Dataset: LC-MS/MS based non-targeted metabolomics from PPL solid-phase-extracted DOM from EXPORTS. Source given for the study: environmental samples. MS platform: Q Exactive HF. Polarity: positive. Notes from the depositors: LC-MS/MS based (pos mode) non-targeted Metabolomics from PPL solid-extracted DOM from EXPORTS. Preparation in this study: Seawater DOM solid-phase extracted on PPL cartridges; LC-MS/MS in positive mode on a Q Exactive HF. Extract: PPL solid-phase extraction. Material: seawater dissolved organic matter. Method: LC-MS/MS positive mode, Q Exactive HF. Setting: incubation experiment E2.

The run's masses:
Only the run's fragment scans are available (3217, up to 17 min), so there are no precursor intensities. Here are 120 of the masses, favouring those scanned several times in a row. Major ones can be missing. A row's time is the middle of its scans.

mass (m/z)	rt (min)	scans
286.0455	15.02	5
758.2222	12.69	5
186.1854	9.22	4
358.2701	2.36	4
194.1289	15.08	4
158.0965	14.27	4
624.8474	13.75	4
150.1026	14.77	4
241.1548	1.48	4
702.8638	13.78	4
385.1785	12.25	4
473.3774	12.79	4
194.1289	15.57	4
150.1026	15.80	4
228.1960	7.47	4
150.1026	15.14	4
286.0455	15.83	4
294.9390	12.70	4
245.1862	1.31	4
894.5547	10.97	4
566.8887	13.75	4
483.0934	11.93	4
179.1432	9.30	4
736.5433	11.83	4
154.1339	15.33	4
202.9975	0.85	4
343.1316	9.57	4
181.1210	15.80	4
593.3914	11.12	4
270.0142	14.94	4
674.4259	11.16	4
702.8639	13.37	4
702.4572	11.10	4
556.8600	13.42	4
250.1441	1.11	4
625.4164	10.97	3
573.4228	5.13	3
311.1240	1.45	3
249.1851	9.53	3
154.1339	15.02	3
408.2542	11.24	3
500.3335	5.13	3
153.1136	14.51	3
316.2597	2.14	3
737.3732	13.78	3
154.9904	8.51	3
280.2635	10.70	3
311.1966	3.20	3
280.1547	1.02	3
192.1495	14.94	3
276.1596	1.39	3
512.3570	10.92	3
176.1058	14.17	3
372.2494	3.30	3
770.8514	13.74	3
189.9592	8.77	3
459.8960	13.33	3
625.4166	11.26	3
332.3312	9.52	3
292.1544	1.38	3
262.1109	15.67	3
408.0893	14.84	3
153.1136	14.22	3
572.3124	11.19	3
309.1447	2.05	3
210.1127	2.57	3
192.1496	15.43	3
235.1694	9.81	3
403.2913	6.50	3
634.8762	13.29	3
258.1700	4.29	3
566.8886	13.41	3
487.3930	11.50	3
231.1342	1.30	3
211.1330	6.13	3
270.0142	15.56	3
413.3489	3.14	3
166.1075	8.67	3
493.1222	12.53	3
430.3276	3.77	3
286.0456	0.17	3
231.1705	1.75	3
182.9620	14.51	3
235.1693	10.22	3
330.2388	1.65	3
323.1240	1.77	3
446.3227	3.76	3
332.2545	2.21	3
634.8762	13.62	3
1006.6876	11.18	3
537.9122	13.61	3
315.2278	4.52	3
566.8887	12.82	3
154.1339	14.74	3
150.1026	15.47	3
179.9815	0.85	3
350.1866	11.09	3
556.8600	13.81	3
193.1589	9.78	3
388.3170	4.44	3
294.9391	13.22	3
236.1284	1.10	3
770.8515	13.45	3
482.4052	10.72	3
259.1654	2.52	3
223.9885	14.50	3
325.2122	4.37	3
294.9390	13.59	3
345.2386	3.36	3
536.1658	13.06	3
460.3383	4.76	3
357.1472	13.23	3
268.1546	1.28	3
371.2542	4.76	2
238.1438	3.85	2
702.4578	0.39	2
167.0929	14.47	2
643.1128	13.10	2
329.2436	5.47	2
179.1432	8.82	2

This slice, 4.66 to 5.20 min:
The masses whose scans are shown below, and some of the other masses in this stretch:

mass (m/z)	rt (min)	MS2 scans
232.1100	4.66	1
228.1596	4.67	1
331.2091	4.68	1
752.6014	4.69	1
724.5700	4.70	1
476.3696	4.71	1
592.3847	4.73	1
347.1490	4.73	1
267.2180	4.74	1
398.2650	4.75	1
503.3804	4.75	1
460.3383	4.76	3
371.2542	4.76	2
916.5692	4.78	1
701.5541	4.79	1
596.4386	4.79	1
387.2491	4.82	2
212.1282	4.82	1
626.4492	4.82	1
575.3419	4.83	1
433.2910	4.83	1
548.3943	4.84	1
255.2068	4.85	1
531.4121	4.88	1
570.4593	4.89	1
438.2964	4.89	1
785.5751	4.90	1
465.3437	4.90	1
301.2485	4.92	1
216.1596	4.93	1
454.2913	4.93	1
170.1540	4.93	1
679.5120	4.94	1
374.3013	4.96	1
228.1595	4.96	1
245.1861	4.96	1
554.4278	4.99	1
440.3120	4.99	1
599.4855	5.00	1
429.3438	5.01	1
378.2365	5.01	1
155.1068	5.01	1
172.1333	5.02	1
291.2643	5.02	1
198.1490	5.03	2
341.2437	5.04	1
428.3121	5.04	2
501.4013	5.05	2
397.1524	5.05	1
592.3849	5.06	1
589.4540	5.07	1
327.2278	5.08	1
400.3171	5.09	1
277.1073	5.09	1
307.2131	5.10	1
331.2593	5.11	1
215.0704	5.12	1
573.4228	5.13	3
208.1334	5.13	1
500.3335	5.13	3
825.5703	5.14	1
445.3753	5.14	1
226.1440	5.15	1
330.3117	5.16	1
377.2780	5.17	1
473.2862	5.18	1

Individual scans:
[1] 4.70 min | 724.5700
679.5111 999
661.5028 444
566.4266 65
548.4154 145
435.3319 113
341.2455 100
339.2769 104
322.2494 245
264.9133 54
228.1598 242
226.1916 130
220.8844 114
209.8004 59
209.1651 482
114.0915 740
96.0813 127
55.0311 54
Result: Low-mass fragments fit 114.0915 C6H12NO+, 96.0813 C6H10N+.

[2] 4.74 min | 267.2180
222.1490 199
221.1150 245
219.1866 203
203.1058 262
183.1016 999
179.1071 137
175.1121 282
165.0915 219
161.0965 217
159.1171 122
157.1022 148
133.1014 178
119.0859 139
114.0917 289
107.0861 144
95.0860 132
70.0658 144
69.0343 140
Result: Low-mass fragments fit 114.0917 C6H12NO+, 70.0658 C4H8N+.

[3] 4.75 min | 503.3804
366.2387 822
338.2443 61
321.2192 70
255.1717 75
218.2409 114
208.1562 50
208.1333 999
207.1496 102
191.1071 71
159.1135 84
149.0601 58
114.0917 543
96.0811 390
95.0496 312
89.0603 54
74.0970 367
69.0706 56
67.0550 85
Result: Low-mass fragments fit 159.1135 C7H15N2O2+, 114.0917 C6H12NO+, 96.0811 C6H10N+, 95.0496 C6H7O+, 89.0603 C4H9O2+, 74.0970 C4H12N+, 69.0706 C5H9+. Tentative formulas, best first: C25H51N4O6+, score 0.14.

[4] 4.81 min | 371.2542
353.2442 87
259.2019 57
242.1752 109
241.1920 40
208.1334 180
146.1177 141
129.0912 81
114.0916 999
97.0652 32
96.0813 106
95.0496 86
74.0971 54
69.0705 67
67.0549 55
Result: C19H35N2O5+; most likely C19H34N2O5 as [M+H]+. No structure assigned. Class: Fatty Acyls.
Peaks:
67.0549 C5H7+
69.0705 C5H9+
74.0971 C4H12N+
95.0496 C6H7O+
96.0813 C6H10N+
114.0916 C6H12NO+
129.0912 C7H13O2+
146.1177 C7H16NO2+
208.1334 C12H18NO2+
241.1920 C13H25N2O2+
242.1752 C13H24NO3+
259.2019 C13H27N2O3+
353.2442 C19H33N2O4+ loss of H2O

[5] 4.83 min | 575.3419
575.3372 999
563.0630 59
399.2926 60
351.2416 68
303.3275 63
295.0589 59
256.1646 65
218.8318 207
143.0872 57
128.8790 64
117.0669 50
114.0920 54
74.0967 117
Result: Low-mass fragments fit 114.0920 C6H12NO+, 74.0967 C4H12N+.

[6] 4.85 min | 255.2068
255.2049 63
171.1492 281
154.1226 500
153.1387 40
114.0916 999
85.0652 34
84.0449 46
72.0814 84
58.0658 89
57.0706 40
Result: Composition C14H27N2O2+; not identified further. Class: Fatty Acyls.
Peaks:
57.0706 C4H9+
58.0658 C3H8N+
72.0814 C4H10N+
84.0449 C4H6NO+
114.0916 C6H12NO+
153.1387 C9H17N2+
154.1226 C9H16NO+
171.1492 C9H19N2O+ loss of C5H8O
255.2049 precursor

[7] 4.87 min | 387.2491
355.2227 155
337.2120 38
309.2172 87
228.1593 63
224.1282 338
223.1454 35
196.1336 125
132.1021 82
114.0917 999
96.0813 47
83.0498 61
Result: C19H35N2O6+; most likely C19H34N2O6 as [M+H]+. No structure assigned.
Peaks:
83.0498 C5H7O+
96.0813 C6H10N+
114.0917 C6H12NO+
132.1021 C6H14NO2+
196.1336 C11H18NO2+
224.1282 C12H18NO3+
228.1593 C12H22NO3+
309.2172 C17H29N2O3+ loss of C2H6O3
355.2227 C18H31N2O5+ loss of CH4O

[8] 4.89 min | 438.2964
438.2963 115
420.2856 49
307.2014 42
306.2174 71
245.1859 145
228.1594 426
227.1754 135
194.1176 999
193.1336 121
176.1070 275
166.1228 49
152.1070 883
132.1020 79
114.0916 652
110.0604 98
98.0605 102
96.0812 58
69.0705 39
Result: Composition C23H40N3O5+; not identified further.
Peaks:
96.0812 C6H10N+
98.0605 C5H8NO+
110.0604 C6H8NO+
114.0916 C6H12NO+
132.1020 C6H14NO2+
152.1070 C9H14NO+
166.1228 C10H16NO+
176.1070 C11H14NO+
193.1336 C11H17N2O+
194.1176 C11H16NO2+
227.1754 C12H23N2O2+
228.1594 C12H22NO3+
245.1859 C12H25N2O3+
438.2963 precursor

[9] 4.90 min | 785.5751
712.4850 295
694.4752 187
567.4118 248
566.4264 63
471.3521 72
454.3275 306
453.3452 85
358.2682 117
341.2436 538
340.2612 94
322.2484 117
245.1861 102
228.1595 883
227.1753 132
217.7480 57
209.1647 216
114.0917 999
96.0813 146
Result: Low-mass fragments fit 114.0917 C6H12NO+, 96.0813 C6H10N+.

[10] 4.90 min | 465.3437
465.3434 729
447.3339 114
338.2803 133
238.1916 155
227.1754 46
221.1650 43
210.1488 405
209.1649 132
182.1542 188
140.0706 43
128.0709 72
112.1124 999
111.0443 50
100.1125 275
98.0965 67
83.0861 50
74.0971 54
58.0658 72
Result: Composition C25H45N4O4+; not identified further.
Peaks:
58.0658 C3H8N+
74.0971 C4H12N+
83.0861 C6H11+
98.0965 C6H12N+
100.1125 C6H14N+
111.0443 C6H7O2+
112.1124 C7H14N+
128.0709 C6H10NO2+
140.0706 C7H10NO2+
182.1542 C11H20NO+
209.1649 C12H21N2O+
210.1488 C12H20NO2+
221.1650 C13H21N2O+
227.1754 C12H23N2O2+
238.1916 C13H24N3O+
338.2803 C19H36N3O2+
447.3339 C25H43N4O3+ loss of H2O
465.3434 precursor

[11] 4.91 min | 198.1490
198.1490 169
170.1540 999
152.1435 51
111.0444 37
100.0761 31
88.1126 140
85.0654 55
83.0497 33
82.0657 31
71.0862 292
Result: Composition C11H20NO2+; not identified further.
Peaks:
71.0862 C5H11+
85.0654 C5H9O+
88.1126 C5H14N+
152.1435 C10H18N+ loss of CH2O2
170.1540 C10H20NO+ loss of CO
198.1490 precursor

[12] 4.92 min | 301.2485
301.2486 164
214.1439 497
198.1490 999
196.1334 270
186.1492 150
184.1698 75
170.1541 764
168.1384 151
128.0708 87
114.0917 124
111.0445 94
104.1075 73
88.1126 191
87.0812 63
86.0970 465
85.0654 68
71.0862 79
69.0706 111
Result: C16H33N2O3+; most likely C16H32N2O3 as [M+H]+. No structure assigned.
Peaks:
69.0706 C5H9+
71.0862 C5H11+
85.0654 C5H9O+
86.0970 C5H12N+
87.0812 C5H11O+
88.1126 C5H14N+
104.1075 C5H14NO+
111.0445 C6H7O2+
114.0917 C6H12NO+
128.0708 C6H10NO2+
168.1384 C10H18NO+
170.1541 C10H20NO+
184.1698 C11H22NO+
186.1492 C10H20NO2+
198.1490 C11H20NO2+
214.1439 C11H20NO3+ loss of C5H13N
301.2486 precursor
Possible structures for C16H32N2O3 [M+H]+ (probability):
CCCCCNC(=O)CCCCC(=O)NCCCCCO (in silico) (0.18)
something else (0.82)

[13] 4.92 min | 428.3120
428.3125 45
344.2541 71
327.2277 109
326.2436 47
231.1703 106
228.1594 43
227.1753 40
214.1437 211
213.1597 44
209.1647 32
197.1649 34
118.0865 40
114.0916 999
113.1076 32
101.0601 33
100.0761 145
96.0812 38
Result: C22H42N3O5+; most likely C22H41N3O5 as [M+H]+. No structure assigned.
Peaks:
100.0761 C5H10NO+
114.0916 C6H12NO+
118.0865 C5H12NO2+
213.1597 C11H21N2O2+
214.1437 C11H20NO3+
228.1594 C12H22NO3+
231.1703 C11H23N2O3+
428.3125 precursor

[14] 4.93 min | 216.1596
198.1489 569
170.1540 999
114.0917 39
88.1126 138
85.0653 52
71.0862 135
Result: C11H22NO3+; most likely C11H21NO3 as [M+H]+. No structure assigned. Class: Fatty Acyls.
Peaks:
71.0862 C5H11+
85.0653 C5H9O+
88.1126 C5H14N+
170.1540 C10H20NO+ loss of CH2O2
198.1489 C11H20NO2+ loss of H2O
Possible structures for C11H21NO3 [M+H]+ (probability):
6-oxo-6-(pentylamino)hexanoic acid, CCCCCNC(=O)CCCCC(=O)O (0.39)
6-(3-methylbutylamino)-6-oxohexanoic acid, CC(C)CCNC(=O)CCCCC(=O)O (0.19)
6-(2-methylbutylamino)-6-oxohexanoic acid, CCC(C)CNC(=O)CCCCC(=O)O (0.09)
something else (0.33)

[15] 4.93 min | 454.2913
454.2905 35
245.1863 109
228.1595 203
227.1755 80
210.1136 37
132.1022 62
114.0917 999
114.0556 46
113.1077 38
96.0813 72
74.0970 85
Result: Tentative composition C23H40N3O6+.
Peaks:
74.0970 C4H12N+
96.0813 C6H10N+
114.0556 C5H8NO2+
114.0917 C6H12NO+
132.1022 C6H14NO2+
227.1755 C12H23N2O2+
228.1595 C12H22NO3+
245.1863 C12H25N2O3+
454.2905 precursor

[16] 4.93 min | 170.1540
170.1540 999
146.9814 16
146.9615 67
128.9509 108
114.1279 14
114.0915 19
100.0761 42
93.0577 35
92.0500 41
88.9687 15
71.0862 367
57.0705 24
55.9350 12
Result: Composition C10H20NO+; not identified further. Possibly formed in the source.
Peaks:
57.0705 C4H9+
71.0862 C5H11+ loss of C5H9NO
100.0761 C5H10NO+ loss of C5H10
114.0915 C6H12NO+ loss of C4H8
170.1540 precursor

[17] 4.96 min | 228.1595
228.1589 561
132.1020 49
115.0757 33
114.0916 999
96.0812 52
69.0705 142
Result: Composition C12H22NO3+; not identified further.
Peaks:
69.0705 C5H9+
96.0812 C6H10N+
114.0916 C6H12NO+
132.1020 C6H14NO2+ loss of C6H8O
228.1589 precursor

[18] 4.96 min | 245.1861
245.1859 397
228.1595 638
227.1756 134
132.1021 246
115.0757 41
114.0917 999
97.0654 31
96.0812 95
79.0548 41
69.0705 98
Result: [M+H]+ of C12H24N2O3, probably N-(6-aminohexanoyl)-6-aminohexanoic acid, NCCCCCC(=O)NCCCCCC(=O)O.
Peaks:
69.0705 C5H9+
79.0548 C6H7+
96.0812 C6H10N+
114.0917 C6H12NO+
115.0757 C6H11O2+
132.1021 C6H14NO2+
227.1756 C12H23N2O2+ loss of H2O
228.1595 C12H22NO3+ loss of NH3
245.1859 precursor
Possible structures for C12H24N2O3 [M+H]+ (probability):
N-(6-aminohexanoyl)-6-aminohexanoic acid, NCCCCCC(=O)NCCCCCC(=O)O (0.74)
something else (0.26)

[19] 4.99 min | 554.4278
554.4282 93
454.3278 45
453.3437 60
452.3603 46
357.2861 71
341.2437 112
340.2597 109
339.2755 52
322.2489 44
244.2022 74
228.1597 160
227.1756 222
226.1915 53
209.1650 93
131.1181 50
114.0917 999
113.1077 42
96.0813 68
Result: C29H56N5O5+; most likely C29H55N5O5 as [M+H]+. No structure assigned.
Peaks:
96.0813 C6H10N+
113.1077 C6H13N2+
114.0917 C6H12NO+
131.1181 C6H15N2O+
209.1650 C12H21N2O+
226.1915 C12H24N3O+
227.1756 C12H23N2O2+
228.1597 C12H22NO3+
244.2022 C12H26N3O2+
322.2489 C18H32N3O2+
339.2755 C18H35N4O2+
340.2597 C18H34N3O3+
341.2437 C18H33N2O4+
357.2861 C18H37N4O3+
452.3603 C24H46N5O3+
453.3437 C24H45N4O4+
454.3278 C24H44N3O5+
554.4282 precursor

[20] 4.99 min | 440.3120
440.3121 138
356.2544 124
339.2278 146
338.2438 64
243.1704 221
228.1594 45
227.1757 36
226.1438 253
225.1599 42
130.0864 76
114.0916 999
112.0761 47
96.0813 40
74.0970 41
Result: Composition C23H42N3O5+; not identified further.
Peaks:
74.0970 C4H12N+
112.0761 C6H10NO+
114.0916 C6H12NO+
130.0864 C6H12NO2+
225.1599 C12H21N2O2+
226.1438 C12H20NO3+
228.1594 C12H22NO3+
243.1704 C12H23N2O3+
338.2438 C18H32N3O3+
339.2278 C18H31N2O4+
356.2544 C18H34N3O4+ loss of C5H8O
440.3121 precursor

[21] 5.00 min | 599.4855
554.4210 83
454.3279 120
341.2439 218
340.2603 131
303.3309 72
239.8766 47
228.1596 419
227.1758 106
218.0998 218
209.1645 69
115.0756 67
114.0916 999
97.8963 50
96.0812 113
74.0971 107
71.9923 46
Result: Low-mass fragments fit 115.0756 C6H11O2+, 114.0916 C6H12NO+, 96.0812 C6H10N+, 74.0971 C4H12N+.

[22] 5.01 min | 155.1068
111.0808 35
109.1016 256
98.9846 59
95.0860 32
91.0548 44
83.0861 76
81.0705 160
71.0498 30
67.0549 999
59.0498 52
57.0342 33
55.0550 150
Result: C9H15O2+; most likely C9H14O2 as [M+H]+. No structure assigned.
Peaks:
55.0550 C4H7+
59.0498 C3H7O+ loss of C6H8O
67.0549 C5H7+ loss of C4H8O2
81.0705 C6H9+ loss of C3H6O2
83.0861 C6H11+ loss of C3H4O2
91.0548 C7H7+
109.1016 C8H13+ loss of CH2O2

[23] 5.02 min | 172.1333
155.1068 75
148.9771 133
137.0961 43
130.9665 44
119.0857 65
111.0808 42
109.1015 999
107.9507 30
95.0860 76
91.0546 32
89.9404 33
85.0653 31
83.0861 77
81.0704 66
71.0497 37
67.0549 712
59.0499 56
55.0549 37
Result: Appears at about the same time as scan 22, and together they fit one molecule, C9H14O2, as [M+H]+ there and [M+NH4]+ here. That would make the ion C9H18NO2+.
Peaks:
59.0499 C3H7O+
67.0549 C5H7+
81.0704 C6H9+ loss of C3H9NO2
83.0861 C6H11+ loss of C3H7NO2
95.0860 C7H11+ loss of C2H7NO2
109.1015 C8H13+ loss of CH5NO2
111.0808 C7H11O+ loss of C2H7NO
119.0857 C9H11+ loss of 2 H2O + NH3
137.0961 C9H13O+ loss of H2O + NH3
155.1068 C9H15O2+ loss of NH3

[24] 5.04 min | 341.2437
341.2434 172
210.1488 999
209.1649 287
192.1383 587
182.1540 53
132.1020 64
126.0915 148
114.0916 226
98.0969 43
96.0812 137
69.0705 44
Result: Composition C18H33N2O4+; not identified further.
Peaks:
69.0705 C5H9+
96.0812 C6H10N+
98.0969 C6H12N+
114.0916 C6H12NO+
126.0915 C7H12NO+
132.1020 C6H14NO2+
182.1540 C11H20NO+
192.1383 C12H18NO+
209.1649 C12H21N2O+
210.1488 C12H20NO2+
341.2434 precursor

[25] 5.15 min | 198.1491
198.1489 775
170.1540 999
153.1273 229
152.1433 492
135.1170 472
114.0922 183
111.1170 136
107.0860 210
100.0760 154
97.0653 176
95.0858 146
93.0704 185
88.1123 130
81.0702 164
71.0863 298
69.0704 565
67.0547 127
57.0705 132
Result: Composition C11H20NO2+; not identified further.
Peaks:
57.0705 C4H9+
67.0547 C5H7+
69.0704 C5H9+
71.0863 C5H11+
81.0702 C6H9+
88.1123 C5H14N+
93.0704 C7H9+
95.0858 C7H11+
97.0653 C6H9O+
100.0760 C5H10NO+ loss of C6H10O
107.0860 C8H11+ loss of C3H9NO2
111.1170 C8H15+ loss of C3H5NO2
114.0922 C6H12NO+ loss of C5H8O
135.1170 C10H15+ loss of CH5NO2
152.1433 C10H18N+ loss of CH2O2
153.1273 C10H17O+ loss of CH3NO
170.1540 C10H20NO+ loss of CO
198.1489 precursor

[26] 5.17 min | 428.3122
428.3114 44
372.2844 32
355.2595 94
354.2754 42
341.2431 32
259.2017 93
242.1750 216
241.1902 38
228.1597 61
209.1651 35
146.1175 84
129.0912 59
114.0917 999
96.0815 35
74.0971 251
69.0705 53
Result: C22H42N3O5+; most likely C22H41N3O5 as [M+H]+. No structure assigned.
Peaks:
69.0705 C5H9+
74.0971 C4H12N+
114.0917 C6H12NO+
129.0912 C7H13O2+
146.1175 C7H16NO2+
228.1597 C12H22NO3+
242.1750 C13H24NO3+
259.2017 C13H27N2O3+
354.2754 C19H36N3O3+ loss of C3H6O2
355.2595 C19H35N2O4+ loss of C3H7NO
428.3114 precursor
Possible structures for C22H41N3O5 [M+H]+ (probability):
CCC(=O)NCCCCCC(=O)NCCCCCC(=O)NCCCCCC(=O)OC (in silico) (0.17)
something else (0.83)

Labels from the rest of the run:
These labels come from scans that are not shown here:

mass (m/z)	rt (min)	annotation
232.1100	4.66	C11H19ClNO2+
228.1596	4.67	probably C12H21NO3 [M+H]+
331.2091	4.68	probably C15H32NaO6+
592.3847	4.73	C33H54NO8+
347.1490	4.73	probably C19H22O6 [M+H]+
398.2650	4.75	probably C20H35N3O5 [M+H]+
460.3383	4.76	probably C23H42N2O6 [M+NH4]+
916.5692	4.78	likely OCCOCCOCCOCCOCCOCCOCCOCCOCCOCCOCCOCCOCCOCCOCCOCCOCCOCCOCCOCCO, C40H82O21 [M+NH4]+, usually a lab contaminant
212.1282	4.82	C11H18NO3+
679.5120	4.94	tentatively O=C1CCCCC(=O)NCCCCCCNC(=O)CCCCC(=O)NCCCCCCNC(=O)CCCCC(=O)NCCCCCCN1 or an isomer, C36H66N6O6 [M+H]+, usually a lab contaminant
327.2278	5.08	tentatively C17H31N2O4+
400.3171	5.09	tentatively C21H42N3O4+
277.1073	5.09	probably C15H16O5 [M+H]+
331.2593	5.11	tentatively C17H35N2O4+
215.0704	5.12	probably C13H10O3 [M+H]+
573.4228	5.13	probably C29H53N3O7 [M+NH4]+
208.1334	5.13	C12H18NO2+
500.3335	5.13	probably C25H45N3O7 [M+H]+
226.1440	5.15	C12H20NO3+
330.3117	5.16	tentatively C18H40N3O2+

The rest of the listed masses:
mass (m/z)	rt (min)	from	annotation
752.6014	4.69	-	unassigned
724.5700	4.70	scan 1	unassigned
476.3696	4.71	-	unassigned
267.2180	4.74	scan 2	unassigned
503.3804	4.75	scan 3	unassigned
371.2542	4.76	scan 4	probably C19H34N2O5 [M+H]+
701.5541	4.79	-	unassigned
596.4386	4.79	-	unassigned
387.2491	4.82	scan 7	probably C19H34N2O6 [M+H]+
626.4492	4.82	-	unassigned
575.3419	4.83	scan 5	unassigned
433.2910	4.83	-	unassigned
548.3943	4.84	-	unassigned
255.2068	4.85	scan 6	C14H27N2O2+
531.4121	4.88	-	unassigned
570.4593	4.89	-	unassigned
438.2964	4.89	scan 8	C23H40N3O5+
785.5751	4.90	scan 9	unassigned
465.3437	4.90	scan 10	C25H45N4O4+
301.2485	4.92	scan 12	probably C16H32N2O3 [M+H]+
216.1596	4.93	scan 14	probably C11H21NO3 [M+H]+
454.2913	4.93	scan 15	tentatively C23H40N3O6+
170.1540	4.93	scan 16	C10H20NO+
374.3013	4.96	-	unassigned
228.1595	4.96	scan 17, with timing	probably [M+H-NH3]+ of the molecule that gives 245.1861 (likely N-(6-aminohexanoyl)-6-aminohexanoic acid), usually a lab contaminant
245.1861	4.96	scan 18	likely N-(6-aminohexanoyl)-6-aminohexanoic acid, C12H24N2O3 [M+H]+, usually a lab contaminant
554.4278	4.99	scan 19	probably C29H55N5O5 [M+H]+
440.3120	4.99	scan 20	C23H42N3O5+
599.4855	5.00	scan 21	unassigned
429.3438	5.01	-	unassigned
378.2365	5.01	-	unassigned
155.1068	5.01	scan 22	probably C9H14O2 [M+H]+
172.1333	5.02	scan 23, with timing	probably [M+NH4]+ of the molecule that gives 155.1068 (C9H14O2)
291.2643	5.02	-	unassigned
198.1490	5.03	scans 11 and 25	C11H20NO2+
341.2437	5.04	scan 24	C18H33N2O4+
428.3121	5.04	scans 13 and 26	probably C22H41N3O5 [M+H]+
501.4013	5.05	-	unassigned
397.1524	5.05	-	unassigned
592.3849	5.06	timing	probably [M+K]+ of the molecule that gives 554.4278 (C29H55N5O5)
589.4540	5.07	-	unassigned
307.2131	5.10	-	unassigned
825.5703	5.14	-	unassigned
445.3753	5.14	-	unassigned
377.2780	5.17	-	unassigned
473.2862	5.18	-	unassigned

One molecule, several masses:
- At 4.96 min, 2 masses probably come from one molecule, likely N-(6-aminohexanoyl)-6-aminohexanoic acid (C12H24N2O3), usually a lab contaminant: 245.1861 [M+H]+ and 228.1595 [M+H-NH3]+.
- At 4.99 min, 2 masses probably come from one molecule, C29H55N5O5: 554.4278 [M+H]+ and 592.3849 [M+K]+.
- At 5.01 min, 2 masses probably come from one molecule, C9H14O2: 155.1068 [M+H]+ and 172.1333 [M+NH4]+.